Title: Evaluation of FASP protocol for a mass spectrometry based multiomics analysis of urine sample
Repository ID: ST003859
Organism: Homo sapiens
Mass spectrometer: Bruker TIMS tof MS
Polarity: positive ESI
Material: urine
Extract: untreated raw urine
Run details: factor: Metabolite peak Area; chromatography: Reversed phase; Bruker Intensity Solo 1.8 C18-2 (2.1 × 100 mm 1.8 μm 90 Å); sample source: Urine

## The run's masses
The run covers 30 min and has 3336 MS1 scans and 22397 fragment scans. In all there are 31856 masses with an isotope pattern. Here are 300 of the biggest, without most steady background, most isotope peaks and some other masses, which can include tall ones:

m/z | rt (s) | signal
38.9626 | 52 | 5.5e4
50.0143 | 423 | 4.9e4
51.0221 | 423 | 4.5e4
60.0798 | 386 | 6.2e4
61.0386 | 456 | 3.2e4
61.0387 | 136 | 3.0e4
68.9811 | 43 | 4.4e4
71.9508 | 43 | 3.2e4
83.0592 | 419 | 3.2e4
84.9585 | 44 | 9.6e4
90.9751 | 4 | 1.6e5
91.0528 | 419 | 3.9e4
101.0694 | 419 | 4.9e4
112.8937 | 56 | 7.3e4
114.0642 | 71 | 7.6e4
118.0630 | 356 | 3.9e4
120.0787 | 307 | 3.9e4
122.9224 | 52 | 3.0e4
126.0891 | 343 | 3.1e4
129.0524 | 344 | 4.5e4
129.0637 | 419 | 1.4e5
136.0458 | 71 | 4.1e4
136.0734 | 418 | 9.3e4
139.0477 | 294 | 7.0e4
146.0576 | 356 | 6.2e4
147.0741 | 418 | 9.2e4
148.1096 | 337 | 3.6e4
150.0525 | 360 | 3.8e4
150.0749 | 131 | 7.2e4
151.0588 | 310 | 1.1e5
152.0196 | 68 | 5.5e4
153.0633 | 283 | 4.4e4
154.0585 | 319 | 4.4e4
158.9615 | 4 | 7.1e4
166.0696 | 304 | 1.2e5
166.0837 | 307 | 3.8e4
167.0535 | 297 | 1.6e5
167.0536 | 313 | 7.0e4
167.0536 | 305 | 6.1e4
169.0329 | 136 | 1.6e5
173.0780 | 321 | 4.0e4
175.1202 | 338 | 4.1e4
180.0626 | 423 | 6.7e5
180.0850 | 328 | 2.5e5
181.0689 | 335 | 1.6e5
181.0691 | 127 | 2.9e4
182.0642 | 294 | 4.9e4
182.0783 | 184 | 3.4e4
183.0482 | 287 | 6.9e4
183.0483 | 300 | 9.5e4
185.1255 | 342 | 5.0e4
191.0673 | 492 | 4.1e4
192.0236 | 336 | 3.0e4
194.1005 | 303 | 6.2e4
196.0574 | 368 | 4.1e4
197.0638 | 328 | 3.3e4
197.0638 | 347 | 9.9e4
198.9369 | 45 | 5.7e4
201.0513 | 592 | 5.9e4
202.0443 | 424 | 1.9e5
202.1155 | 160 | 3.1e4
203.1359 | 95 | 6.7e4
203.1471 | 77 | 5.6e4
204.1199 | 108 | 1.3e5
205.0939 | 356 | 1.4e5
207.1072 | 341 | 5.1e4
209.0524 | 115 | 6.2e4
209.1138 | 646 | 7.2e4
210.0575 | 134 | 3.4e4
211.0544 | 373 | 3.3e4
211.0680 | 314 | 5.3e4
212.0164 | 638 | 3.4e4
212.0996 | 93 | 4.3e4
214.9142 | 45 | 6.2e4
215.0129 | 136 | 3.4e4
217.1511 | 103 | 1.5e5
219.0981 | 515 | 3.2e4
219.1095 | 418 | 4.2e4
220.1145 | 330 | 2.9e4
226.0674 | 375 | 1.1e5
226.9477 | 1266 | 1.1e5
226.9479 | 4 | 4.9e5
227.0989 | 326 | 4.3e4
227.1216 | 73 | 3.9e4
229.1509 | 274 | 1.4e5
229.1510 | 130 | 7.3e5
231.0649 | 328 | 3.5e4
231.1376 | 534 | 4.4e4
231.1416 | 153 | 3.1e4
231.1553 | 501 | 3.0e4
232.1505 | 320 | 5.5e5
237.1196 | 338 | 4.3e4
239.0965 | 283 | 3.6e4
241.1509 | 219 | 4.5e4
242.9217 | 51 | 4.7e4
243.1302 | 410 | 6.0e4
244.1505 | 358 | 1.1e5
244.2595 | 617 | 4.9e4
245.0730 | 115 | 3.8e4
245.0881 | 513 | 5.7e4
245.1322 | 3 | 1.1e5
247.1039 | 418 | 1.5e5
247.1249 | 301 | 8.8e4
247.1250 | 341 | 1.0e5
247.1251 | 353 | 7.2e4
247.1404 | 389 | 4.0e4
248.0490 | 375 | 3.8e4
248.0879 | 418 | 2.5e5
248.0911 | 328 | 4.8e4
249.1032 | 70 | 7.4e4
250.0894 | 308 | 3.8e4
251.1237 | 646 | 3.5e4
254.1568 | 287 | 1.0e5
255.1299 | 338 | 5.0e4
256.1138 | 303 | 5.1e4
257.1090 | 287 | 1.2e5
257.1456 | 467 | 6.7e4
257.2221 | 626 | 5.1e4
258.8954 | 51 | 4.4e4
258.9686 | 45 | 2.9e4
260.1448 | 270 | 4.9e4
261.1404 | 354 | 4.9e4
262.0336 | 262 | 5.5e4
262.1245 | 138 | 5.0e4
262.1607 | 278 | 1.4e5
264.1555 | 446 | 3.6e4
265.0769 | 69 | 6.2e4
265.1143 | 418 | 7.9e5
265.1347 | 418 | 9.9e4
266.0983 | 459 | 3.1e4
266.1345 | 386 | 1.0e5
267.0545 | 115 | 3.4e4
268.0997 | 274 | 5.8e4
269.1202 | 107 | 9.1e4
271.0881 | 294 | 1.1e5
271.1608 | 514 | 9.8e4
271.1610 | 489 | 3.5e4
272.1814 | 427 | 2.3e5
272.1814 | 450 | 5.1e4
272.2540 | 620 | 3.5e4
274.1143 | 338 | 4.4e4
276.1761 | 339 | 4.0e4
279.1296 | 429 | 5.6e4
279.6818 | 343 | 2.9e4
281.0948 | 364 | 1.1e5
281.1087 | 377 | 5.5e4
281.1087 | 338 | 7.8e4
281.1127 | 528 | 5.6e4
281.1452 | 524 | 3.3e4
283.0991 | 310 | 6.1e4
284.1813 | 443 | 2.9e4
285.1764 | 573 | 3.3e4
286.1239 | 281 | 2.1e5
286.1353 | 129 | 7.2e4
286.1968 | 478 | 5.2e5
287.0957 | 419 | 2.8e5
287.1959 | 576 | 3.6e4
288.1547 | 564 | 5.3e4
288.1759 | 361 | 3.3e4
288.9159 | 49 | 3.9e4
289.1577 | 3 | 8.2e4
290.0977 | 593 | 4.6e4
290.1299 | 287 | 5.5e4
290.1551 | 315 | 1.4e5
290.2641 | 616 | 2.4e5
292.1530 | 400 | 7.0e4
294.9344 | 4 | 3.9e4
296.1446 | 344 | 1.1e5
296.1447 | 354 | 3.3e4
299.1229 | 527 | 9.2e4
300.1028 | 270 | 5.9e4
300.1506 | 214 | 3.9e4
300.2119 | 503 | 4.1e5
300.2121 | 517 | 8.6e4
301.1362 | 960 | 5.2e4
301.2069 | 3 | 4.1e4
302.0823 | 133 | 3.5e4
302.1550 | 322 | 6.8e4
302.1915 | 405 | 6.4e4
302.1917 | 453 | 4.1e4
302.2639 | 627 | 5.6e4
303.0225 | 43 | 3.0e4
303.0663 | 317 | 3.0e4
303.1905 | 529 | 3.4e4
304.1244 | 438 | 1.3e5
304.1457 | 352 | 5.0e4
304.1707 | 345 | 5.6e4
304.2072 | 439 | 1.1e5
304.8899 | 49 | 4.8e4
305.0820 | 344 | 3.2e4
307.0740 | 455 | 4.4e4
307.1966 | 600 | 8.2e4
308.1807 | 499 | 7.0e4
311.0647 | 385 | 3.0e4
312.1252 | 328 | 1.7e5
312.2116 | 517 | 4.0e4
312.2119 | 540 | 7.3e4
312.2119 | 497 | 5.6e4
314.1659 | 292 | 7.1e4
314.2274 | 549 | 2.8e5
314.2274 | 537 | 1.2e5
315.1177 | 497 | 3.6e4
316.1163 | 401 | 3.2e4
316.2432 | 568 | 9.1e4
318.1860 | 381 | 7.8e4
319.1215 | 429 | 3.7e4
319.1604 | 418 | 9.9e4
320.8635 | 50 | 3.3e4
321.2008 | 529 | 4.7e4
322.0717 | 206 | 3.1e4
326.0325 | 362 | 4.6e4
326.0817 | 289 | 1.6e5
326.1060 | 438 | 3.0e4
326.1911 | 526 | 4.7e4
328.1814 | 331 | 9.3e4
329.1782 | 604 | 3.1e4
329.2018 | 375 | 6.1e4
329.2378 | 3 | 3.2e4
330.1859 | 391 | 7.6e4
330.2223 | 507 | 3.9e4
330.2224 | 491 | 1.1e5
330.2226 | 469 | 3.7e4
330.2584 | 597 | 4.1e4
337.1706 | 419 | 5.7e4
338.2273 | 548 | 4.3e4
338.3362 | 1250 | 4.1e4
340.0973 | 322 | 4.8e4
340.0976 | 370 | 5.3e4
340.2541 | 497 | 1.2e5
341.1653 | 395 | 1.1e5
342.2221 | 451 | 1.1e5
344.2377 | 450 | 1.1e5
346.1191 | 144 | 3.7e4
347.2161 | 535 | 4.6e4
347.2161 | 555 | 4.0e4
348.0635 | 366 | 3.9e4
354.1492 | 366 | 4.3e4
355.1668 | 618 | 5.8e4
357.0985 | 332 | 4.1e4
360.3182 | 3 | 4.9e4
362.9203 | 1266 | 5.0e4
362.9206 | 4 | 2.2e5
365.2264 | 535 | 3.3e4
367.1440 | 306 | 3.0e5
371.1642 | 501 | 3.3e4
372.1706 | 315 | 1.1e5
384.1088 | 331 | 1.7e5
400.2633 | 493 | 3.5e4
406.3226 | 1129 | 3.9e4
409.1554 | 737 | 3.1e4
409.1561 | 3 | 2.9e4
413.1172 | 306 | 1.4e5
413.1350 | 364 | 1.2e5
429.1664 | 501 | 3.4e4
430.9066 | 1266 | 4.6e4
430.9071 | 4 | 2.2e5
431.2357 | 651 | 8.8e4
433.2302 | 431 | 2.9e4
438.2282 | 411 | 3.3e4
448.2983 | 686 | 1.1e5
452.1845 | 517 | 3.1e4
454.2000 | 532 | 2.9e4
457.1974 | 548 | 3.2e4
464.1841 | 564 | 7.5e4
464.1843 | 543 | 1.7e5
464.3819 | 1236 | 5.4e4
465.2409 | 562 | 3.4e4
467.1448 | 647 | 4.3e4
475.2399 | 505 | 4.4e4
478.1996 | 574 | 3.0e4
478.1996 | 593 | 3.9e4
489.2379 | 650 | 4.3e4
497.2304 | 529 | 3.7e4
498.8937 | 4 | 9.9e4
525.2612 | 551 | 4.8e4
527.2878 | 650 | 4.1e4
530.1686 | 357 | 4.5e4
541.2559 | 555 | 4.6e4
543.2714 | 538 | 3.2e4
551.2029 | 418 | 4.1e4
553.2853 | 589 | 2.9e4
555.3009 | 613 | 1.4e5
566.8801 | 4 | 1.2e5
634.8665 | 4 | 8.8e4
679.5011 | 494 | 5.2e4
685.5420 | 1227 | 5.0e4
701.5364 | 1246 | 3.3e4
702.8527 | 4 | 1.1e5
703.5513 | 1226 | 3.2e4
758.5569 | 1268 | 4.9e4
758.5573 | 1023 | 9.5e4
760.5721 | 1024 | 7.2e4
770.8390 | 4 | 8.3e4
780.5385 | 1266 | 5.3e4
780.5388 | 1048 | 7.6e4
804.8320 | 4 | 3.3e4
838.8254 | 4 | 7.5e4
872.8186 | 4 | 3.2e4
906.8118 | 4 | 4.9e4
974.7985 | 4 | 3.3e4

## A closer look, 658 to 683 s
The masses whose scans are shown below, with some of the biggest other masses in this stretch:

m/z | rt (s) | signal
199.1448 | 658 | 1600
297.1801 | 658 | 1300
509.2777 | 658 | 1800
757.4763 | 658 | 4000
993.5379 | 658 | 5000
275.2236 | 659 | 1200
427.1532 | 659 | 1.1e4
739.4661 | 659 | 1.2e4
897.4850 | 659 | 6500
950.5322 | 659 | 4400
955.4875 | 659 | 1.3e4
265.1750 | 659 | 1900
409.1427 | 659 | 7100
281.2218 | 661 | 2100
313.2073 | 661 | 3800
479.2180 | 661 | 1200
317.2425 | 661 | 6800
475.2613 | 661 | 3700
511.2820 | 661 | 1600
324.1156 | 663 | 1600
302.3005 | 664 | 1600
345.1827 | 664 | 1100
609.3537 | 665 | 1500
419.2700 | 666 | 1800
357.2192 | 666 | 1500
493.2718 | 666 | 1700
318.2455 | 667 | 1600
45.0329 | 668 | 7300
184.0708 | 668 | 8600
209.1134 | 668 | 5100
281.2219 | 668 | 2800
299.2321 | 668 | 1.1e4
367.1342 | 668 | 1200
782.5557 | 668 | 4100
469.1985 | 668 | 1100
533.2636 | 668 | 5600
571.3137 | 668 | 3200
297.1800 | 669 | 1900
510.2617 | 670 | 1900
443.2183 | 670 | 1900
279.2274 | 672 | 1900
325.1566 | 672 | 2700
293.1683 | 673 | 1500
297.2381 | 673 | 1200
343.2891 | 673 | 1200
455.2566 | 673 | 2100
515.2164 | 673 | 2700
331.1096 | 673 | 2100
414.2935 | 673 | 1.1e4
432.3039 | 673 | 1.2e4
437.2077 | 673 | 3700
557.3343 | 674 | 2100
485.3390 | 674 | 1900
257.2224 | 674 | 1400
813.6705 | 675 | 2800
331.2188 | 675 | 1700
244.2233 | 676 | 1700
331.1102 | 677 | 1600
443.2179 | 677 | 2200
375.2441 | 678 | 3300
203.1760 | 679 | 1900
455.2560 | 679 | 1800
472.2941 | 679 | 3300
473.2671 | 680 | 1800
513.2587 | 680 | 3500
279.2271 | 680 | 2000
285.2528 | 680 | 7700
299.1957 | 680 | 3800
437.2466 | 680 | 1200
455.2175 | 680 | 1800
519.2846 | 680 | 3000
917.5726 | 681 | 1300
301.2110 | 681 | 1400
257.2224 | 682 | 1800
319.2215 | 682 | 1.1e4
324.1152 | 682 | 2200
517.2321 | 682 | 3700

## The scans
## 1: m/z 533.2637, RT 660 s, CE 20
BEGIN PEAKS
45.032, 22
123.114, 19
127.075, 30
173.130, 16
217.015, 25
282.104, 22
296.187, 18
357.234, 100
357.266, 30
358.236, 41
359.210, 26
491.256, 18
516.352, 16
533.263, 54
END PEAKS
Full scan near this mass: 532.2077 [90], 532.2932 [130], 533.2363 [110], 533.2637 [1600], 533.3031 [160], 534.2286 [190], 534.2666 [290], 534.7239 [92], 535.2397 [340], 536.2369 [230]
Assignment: Best ion formula, uncertain: C27H42NaO9+. This scan alone may not settle the call. Confidence 0.80.
Peaks:
- 45.032 C2H5O+
- 127.075 C7H11O2+
- 357.234 C21H34NaO3+
- 357.266 C20H37O5+
- 491.256 C25H40NaO8+ (loss of C2H2O)
- 533.263 C27H42NaO9+ (precursor)

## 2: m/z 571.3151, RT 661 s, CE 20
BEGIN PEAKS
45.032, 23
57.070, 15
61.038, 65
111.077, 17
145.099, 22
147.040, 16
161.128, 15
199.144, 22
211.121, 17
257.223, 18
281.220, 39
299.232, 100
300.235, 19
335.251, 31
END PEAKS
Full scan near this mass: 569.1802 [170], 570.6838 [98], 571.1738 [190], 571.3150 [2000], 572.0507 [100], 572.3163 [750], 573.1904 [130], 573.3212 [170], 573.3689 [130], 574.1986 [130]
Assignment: Small ions: 57.070 C4H9+, 45.032 C2H5O+. No formula scored well. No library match.

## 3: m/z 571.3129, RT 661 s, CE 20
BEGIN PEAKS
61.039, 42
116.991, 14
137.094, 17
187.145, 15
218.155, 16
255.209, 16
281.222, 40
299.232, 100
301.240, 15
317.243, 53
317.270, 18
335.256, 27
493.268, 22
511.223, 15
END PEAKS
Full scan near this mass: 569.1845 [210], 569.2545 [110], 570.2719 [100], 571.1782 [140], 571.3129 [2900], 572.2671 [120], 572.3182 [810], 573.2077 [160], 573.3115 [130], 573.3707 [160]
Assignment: Neutral losses: C6H6 to 493.268. No formula scored well. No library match.

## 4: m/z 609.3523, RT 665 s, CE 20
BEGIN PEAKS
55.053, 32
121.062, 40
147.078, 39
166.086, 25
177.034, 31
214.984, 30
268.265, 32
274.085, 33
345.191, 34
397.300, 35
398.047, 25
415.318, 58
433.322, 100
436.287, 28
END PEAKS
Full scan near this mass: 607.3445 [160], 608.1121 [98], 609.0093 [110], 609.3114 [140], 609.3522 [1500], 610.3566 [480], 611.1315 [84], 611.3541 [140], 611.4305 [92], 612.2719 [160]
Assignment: Best ion formula, uncertain: C33H53O10+. This scan alone may not settle the call. Some main peaks are unassigned, so the spectrum may be mixed.

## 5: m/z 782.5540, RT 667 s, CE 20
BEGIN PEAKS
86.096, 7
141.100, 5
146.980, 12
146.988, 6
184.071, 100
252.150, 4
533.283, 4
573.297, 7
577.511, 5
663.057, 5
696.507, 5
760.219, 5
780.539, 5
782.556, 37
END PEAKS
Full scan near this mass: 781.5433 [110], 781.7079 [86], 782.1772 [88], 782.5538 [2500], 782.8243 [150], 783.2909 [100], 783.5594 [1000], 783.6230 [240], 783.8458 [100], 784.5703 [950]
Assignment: Best ion formula, uncertain: C42H82NNaO8P+. This scan alone may not settle the call. Confidence 0.77.
Peaks:
- 86.096 C5H12N+
- 146.980 C2H5NaO4P+
- 782.556 C42H82NNaO8P+ (precursor)

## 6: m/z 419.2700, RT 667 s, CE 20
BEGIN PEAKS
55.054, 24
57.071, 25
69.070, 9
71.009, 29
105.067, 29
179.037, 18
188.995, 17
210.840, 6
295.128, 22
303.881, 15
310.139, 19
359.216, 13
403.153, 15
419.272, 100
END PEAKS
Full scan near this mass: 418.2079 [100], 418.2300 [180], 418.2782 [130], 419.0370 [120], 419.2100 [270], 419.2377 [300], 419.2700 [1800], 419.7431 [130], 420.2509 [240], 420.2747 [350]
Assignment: Small ions: 69.070 C5H9+, 57.071 C4H9+, 55.054 C4H7+. No formula scored well. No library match.

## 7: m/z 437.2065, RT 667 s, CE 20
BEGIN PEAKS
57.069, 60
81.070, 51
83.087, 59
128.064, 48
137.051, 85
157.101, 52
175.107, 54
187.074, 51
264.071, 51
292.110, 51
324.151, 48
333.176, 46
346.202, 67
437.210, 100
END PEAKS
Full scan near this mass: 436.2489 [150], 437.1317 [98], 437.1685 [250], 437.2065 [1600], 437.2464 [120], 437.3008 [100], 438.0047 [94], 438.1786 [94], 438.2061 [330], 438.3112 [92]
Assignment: Best ion formula, uncertain: C21H34NaO8+. This scan alone may not settle the call.

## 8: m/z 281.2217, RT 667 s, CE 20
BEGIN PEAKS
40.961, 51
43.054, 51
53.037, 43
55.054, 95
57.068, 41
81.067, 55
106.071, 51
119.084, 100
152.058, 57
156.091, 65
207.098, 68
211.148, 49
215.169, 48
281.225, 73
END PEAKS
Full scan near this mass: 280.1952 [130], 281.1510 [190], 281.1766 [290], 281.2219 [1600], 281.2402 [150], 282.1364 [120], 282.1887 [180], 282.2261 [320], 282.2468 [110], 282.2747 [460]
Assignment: Small ions: 57.068 C4H9+, 55.054 C4H7+, 43.054 C3H7+. No formula scored well. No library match.

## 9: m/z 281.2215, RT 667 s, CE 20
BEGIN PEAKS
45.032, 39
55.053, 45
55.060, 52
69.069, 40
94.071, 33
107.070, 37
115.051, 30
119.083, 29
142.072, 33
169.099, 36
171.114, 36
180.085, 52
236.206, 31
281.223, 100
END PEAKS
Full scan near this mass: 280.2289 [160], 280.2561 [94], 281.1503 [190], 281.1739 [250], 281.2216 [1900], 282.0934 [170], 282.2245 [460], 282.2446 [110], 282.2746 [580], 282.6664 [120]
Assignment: Best ion formula, uncertain: C21H29+. Another ion of the same compound would help confirm this. Some main peaks are unassigned, so the spectrum may be mixed.

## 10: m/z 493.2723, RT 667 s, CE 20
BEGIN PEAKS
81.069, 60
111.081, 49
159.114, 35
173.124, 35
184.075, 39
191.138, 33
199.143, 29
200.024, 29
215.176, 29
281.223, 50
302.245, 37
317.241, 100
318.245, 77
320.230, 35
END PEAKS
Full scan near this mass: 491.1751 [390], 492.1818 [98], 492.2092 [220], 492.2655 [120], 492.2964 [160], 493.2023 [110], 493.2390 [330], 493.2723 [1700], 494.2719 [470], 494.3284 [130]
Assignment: Neutral losses: C6H8O6 to 317.241. No formula scored well. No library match.

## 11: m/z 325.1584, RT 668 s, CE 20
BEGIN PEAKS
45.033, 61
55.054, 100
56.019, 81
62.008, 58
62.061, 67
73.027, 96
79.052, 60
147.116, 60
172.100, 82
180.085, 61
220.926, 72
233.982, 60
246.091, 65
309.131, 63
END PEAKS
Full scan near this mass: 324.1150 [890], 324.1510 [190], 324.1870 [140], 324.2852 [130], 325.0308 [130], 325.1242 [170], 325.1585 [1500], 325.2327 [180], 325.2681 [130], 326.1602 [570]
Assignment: Small ions: 73.027 C3H5O2+, 62.061 C2H8NO+, 55.054 C4H7+, 45.033 C2H5O+. No formula scored well. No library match.

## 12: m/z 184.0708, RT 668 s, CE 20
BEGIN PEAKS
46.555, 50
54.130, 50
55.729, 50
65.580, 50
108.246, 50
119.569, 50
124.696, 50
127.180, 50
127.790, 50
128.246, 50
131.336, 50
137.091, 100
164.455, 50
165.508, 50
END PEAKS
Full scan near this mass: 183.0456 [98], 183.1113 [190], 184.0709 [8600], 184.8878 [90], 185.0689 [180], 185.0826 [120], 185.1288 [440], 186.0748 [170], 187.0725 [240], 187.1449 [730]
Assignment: Ion formula C5H15NO4P+; adduct and structure open. May be an in-source fragment. Some main peaks are unassigned, so the spectrum may be mixed.

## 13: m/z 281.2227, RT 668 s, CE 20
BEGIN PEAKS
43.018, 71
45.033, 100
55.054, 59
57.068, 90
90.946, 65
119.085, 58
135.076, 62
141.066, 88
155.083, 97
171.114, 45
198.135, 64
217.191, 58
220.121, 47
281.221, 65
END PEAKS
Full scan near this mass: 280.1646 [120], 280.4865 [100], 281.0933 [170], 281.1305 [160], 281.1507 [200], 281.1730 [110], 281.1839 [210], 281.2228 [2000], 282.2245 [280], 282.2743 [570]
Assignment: Small ions: 57.068 C4H9+, 55.054 C4H7+, 45.033 C2H5O+, 43.018 C2H3O+. No formula scored well. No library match.

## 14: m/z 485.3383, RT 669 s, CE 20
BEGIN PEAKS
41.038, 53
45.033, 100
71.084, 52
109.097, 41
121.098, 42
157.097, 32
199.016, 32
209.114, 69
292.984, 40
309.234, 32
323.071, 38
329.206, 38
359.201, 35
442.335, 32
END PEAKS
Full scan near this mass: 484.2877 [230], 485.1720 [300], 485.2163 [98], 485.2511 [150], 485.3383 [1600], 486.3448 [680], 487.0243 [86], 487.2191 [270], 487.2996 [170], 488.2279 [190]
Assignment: Neutral losses: HNCO to 442.335. Small ions: 71.084 C5H11+, 45.033 C2H5O+, 41.038 C3H5+. No formula scored well. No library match.

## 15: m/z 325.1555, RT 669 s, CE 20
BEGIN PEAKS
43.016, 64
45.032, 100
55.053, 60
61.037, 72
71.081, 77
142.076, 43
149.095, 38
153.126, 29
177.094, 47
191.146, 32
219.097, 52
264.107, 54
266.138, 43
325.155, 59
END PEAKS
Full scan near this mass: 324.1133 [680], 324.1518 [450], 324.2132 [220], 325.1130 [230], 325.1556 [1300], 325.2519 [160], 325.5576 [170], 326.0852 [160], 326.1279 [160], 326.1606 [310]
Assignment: Small ions: 55.053 C4H7+, 45.032 C2H5O+. No formula scored well. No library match.

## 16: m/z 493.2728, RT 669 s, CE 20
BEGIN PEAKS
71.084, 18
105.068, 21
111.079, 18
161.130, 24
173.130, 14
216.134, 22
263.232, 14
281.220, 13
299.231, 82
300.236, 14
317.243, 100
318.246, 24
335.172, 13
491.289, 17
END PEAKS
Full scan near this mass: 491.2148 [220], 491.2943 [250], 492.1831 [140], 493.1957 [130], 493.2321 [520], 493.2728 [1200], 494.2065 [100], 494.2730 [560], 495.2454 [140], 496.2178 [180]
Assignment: Best ion formula, uncertain: C27H41O8+. This scan alone may not settle the call. Confidence 0.79.
Peaks:
- 71.084 C5H11+
- 105.068 C8H9+
- 111.079 C7H11O+
- 161.130 C12H17+
- 173.130 C13H17+
- 317.243 C21H33O2+
- 335.172 C15H27O8+

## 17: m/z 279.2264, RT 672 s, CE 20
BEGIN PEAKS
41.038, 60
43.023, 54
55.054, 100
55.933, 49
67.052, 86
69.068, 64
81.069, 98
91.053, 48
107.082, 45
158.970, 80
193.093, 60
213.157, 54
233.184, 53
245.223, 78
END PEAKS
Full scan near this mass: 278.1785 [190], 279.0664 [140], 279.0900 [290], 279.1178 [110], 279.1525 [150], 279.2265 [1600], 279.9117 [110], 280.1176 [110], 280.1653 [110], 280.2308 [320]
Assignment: Best ion formula, uncertain: C16H32NaO2+. Another ion of the same compound would help confirm this. Some main peaks are unassigned, so the spectrum may be mixed.

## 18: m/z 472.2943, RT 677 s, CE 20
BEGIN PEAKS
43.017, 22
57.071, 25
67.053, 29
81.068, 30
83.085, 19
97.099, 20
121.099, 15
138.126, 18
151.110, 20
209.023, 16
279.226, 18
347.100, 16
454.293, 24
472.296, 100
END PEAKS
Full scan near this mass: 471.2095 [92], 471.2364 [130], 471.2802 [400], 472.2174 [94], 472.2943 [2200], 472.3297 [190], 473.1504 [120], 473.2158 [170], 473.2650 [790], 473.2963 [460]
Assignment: Small ions: 97.099 C7H13+, 83.085 C6H11+, 57.071 C4H9+, 43.017 C2H3O+. No formula scored well. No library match.

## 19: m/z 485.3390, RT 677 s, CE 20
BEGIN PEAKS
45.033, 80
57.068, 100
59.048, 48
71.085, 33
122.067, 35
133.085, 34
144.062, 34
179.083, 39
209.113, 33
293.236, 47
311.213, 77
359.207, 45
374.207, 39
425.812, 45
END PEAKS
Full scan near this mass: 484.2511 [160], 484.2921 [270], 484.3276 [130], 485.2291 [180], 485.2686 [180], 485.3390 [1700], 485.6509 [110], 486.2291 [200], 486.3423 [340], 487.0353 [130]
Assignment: Small ions: 71.085 C5H11+, 59.048 C3H7O+, 57.068 C4H9+, 45.033 C2H5O+. No formula scored well. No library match.

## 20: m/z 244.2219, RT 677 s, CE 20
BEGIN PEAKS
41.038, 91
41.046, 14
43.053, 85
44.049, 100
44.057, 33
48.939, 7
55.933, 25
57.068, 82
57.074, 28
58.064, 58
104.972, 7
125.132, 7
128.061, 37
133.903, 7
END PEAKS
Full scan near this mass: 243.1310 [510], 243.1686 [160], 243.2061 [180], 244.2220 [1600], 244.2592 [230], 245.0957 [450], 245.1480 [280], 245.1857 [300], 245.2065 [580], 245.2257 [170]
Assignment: Small ions: 44.049 C2H6N+, 43.053 C3H7+, 41.038 C3H5+. No formula scored well. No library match.

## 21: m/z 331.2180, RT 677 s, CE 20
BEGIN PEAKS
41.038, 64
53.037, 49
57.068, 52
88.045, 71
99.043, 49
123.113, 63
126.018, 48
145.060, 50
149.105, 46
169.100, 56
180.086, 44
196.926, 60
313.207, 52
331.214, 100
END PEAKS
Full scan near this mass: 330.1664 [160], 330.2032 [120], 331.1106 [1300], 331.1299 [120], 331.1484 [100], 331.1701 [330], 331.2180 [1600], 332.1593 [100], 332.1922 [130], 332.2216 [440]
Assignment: Neutral losses: H2O to 313.207. Small ions: 57.068 C4H9+, 41.038 C3H5+. No formula scored well. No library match. The spectrum may be mixed.

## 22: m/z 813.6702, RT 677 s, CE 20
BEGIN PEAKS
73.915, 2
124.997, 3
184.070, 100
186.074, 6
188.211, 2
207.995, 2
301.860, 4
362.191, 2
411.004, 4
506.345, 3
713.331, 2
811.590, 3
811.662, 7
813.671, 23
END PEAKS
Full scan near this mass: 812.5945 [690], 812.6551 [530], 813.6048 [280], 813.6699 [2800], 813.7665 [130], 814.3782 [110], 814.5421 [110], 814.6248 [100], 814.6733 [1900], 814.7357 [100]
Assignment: Best ion formula, uncertain: C47H94N2O6P+.

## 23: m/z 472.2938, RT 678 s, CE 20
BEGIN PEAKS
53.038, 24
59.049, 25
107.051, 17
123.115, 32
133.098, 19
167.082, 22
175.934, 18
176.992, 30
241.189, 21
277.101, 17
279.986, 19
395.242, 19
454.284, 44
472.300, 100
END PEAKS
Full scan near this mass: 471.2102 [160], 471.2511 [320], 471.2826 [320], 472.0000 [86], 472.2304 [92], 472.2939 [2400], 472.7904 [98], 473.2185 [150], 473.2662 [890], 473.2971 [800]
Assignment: Neutral losses: H2O to 454.284. Small ions: 59.049 C3H7O+. No formula scored well. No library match.

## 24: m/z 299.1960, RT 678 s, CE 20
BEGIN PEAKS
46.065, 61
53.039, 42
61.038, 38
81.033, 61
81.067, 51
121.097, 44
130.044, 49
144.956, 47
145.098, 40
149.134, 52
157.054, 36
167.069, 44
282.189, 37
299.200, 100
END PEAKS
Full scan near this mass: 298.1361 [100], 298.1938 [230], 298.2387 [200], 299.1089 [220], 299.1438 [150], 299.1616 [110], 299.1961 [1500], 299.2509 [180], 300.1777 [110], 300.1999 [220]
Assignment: Best ion formula, uncertain: C20H27O2+. This scan alone may not settle the call. Some main peaks are unassigned, so the spectrum may be mixed.

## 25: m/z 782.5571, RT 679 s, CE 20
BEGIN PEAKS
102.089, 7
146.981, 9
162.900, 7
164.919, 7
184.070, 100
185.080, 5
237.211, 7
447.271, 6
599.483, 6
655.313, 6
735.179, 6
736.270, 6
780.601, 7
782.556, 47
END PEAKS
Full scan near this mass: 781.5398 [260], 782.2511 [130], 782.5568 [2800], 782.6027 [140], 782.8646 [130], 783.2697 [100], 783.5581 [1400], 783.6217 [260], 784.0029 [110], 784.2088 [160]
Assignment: Best ion formula, uncertain: C42H82NNaO8P+. Confidence 0.68.
Peaks:
- 102.089 C5H12NO+
- 146.981 C2H5NaO4P+
- 185.080 C9H13O4+
- 782.556 C42H82NNaO8P+ (precursor)

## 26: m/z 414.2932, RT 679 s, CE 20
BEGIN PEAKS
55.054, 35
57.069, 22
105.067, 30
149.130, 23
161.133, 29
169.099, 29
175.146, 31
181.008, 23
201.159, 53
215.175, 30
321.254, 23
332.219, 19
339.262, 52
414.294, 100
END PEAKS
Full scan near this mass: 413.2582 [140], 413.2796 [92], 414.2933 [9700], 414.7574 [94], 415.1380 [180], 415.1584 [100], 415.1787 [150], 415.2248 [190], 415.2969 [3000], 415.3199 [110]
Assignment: Best ion formula, uncertain: C26H40NO3+. Another ion of the same compound would help confirm this. Confidence 0.68.
Peaks:
- 55.054 C4H7+
- 57.069 C4H9+
- 149.130 C11H17+
- 161.133 C12H17+
- 169.099 C13H13+
- 175.146 C13H19+
- 321.254 C24H33+ (loss of C2H7NO3)
- 332.219 C20H30NO3+ (loss of C6H10)
- 414.294 C26H40NO3+ (precursor)

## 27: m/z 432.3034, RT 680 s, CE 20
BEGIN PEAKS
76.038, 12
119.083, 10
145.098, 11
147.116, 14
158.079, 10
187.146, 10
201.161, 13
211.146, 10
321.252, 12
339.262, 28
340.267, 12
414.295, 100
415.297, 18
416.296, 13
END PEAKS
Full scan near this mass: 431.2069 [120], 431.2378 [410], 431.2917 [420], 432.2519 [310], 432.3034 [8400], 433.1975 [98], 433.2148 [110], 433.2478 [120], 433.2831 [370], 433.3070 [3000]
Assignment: Ion formula C26H42NO4+; adduct and structure open. This scan alone may not settle the call. Confidence 0.97.
Peaks:
- 76.038 C2H6NO2+
- 147.116 C11H15+
- 158.079 C7H12NO3+
- 187.146 C14H19+
- 201.161 C15H21+
- 211.146 C16H19+
- 321.252 C24H33+
- 414.295 C26H40NO3+ (loss of H2O)

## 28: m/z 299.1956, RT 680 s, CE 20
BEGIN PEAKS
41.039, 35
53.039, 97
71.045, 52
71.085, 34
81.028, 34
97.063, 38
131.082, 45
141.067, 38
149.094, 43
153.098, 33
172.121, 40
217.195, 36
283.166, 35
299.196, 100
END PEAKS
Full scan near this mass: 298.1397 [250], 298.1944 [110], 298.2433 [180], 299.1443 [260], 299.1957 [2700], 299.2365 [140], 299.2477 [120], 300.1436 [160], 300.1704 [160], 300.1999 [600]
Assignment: Best ion formula, uncertain: C20H27O2+. This scan alone may not settle the call. Confidence 0.78.
Peaks:
- 41.039 C3H5+
- 53.039 C4H5+
- 71.085 C5H11+
- 97.063 C6H9O+
- 141.067 C11H9+
- 149.094 C10H13O+
- 217.195 C16H25+ (loss of C4H2O2)
- 283.166 C19H23O2+ (loss of CH4)
- 299.196 C20H27O2+ (precursor)
Candidates for C20H26O2 [M+H]+, with the chance of each:
- 0.06 Norethynodrel, C#CC1(O)CCC2C3CCC4=C(CCC(=O)C4)C3CCC21C
- 0.06 Norethindrone, C#CC1(O)CCC2C3CCC4=CC(=O)CCC4C3CCC21C
- 0.88 none of these

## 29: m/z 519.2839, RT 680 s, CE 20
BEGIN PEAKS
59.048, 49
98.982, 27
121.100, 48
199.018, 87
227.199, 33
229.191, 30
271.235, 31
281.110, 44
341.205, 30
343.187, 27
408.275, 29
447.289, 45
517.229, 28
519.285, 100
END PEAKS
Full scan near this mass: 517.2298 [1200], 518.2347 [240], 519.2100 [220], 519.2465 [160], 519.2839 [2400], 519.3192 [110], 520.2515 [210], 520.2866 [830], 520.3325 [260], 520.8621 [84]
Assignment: Best ion formula, uncertain: C27H44NaO8+. This scan alone may not settle the call. Confidence 0.79.
Peaks:
- 59.048 C3H7O+
- 227.199 C14H27O2+
- 341.205 C20H30NaO3+
- 343.187 C19H28NaO4+
- 519.285 C27H44NaO8+ (precursor)

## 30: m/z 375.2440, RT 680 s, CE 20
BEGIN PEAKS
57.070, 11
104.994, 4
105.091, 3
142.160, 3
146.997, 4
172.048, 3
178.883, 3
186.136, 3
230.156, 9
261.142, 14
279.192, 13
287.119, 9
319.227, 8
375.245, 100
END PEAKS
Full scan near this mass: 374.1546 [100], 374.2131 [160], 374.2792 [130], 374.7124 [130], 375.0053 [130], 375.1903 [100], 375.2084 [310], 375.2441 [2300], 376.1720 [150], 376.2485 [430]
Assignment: Small ions: 142.160 C9H20N+, 105.091 C5H13O2+, 57.070 C4H9+. No formula scored well. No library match.

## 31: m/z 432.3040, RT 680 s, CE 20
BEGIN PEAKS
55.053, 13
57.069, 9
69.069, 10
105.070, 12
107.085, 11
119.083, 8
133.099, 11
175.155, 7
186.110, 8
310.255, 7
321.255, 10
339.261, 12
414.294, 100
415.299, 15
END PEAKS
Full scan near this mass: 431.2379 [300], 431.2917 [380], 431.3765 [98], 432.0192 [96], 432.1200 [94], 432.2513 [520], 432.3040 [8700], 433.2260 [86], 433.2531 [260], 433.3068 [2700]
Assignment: Best ion formula, uncertain: C26H42NO4+. Confidence 0.57.
Peaks:
- 55.053 C4H7+
- 57.069 C4H9+
- 69.069 C5H9+
- 105.070 C8H9+
- 107.085 C8H11+
- 119.083 C9H11+
- 133.099 C10H13+
- 186.110 C9H16NO3+
- 310.255 C22H32N+
- 321.255 C24H33+
- 414.294 C26H40NO3+ (loss of H2O)

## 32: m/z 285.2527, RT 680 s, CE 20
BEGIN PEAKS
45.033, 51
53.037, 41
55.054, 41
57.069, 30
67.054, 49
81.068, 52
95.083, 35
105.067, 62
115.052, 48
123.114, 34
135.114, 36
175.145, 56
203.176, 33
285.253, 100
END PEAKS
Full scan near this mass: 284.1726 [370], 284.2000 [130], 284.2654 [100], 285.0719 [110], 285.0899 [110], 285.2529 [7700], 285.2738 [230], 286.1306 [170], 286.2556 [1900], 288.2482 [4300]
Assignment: Best ion formula, uncertain: C21H33+. This scan alone may not settle the call.

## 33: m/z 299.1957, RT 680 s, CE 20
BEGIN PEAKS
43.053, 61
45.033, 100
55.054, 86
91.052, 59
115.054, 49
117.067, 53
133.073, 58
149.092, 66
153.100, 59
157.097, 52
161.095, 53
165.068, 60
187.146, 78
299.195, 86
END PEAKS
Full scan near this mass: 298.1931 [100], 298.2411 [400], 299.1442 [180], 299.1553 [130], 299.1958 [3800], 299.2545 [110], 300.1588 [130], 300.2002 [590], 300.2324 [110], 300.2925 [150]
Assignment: Formula candidates: C15H27N2O4+, score 0.76. If right, neutral C15H26N2O4, [M+H]+. If C15H27N2O4+: fragments: 187.146 C14H19+, 161.095 C11H13O+, 157.097 C7H13N2O2+, 153.100 C8H13N2O+, 149.092 C5H13N2O3+, 115.054 C9H7+, 91.052 C7H7+, 55.054 C4H7+, 45.033 C2H5O+, 43.053 C3H7+. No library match.

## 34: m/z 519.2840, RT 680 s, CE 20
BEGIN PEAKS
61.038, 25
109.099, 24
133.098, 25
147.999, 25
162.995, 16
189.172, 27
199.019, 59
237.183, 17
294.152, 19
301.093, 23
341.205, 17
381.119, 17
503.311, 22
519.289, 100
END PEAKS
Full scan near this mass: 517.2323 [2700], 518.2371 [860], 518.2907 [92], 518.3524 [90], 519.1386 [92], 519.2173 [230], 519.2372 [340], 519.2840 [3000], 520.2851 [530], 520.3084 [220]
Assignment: Best ion formula, uncertain: C27H44NaO8+. This scan alone may not settle the call. Confidence 0.79.
Peaks:
- 301.093 C13H17O8+
- 341.205 C20H30NaO3+
- 519.289 C27H44NaO8+ (precursor)

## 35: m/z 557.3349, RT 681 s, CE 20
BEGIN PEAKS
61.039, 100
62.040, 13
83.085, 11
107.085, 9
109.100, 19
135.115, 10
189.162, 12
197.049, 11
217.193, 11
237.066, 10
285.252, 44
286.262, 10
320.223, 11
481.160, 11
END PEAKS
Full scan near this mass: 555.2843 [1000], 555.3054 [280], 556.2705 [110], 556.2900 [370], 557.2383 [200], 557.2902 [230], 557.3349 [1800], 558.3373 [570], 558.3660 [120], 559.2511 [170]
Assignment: Small ions: 83.085 C6H11+. No formula scored well. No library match.

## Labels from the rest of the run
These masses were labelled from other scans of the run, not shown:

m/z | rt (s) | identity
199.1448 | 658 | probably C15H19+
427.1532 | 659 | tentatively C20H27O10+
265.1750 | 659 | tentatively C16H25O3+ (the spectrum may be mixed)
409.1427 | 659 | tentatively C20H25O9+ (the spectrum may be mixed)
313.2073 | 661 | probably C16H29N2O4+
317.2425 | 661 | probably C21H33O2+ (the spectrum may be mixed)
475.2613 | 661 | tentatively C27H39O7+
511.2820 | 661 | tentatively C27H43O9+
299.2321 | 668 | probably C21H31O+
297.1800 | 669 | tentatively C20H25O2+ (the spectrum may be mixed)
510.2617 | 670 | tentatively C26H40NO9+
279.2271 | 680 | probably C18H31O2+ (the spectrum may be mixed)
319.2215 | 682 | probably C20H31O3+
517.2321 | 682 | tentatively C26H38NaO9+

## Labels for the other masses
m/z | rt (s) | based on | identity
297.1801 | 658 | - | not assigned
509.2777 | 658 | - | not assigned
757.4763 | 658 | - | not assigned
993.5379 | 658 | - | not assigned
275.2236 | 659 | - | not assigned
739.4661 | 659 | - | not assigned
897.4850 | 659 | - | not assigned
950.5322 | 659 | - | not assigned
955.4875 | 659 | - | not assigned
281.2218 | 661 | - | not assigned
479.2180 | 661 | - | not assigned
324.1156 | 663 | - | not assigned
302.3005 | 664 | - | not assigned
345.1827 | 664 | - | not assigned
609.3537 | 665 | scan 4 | tentatively C33H53O10+ (the spectrum may be mixed)
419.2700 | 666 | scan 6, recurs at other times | not assigned (perhaps background, or a peak's tail)
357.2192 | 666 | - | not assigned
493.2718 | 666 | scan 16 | tentatively C27H41O8+
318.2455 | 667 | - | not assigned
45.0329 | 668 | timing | probably an in-source fragment of the molecule that gives 533.2636 (tentatively C27H42NaO9+)
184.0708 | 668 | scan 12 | probably C5H15NO4P+ (the spectrum may be mixed)
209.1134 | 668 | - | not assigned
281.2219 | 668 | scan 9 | tentatively C21H29+ (the spectrum may be mixed)
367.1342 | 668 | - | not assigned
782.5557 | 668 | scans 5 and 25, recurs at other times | tentatively C42H82NNaO8P+ (perhaps background, or a peak's tail)
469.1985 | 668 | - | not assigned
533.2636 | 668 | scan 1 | tentatively C27H42NaO9+
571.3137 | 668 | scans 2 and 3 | not assigned
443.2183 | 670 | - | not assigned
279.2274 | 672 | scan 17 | tentatively C16H32NaO2+ (the spectrum may be mixed)
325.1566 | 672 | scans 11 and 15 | not assigned
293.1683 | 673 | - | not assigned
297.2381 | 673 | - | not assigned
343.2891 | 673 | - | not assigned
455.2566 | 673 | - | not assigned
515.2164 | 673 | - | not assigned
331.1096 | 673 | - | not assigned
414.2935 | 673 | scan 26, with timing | C26H40NO3+, probably an in-source fragment of the molecule that gives 432.3039 (C26H42NO4+)
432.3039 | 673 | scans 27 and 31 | probably C26H42NO4+
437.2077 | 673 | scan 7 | tentatively C21H34NaO8+
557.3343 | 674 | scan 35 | not assigned
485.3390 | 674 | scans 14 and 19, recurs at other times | not assigned (perhaps background, or a peak's tail)
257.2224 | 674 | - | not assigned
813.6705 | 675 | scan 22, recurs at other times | tentatively C47H94N2O6P+ (perhaps background, or a peak's tail)
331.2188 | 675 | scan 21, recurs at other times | not assigned (perhaps background, or a peak's tail)
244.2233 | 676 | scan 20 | not assigned
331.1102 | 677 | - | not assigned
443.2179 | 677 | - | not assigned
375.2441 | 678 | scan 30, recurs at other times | not assigned (perhaps background, or a peak's tail)
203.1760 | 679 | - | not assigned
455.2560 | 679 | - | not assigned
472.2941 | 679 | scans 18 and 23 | not assigned
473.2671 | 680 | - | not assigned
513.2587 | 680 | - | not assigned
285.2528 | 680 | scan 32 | tentatively C21H33+
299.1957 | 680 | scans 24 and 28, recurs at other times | tentatively C20H27O2+ (the spectrum may be mixed) (perhaps background, or a peak's tail)
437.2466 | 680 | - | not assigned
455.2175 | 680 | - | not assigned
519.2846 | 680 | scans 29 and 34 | tentatively C27H44NaO8+
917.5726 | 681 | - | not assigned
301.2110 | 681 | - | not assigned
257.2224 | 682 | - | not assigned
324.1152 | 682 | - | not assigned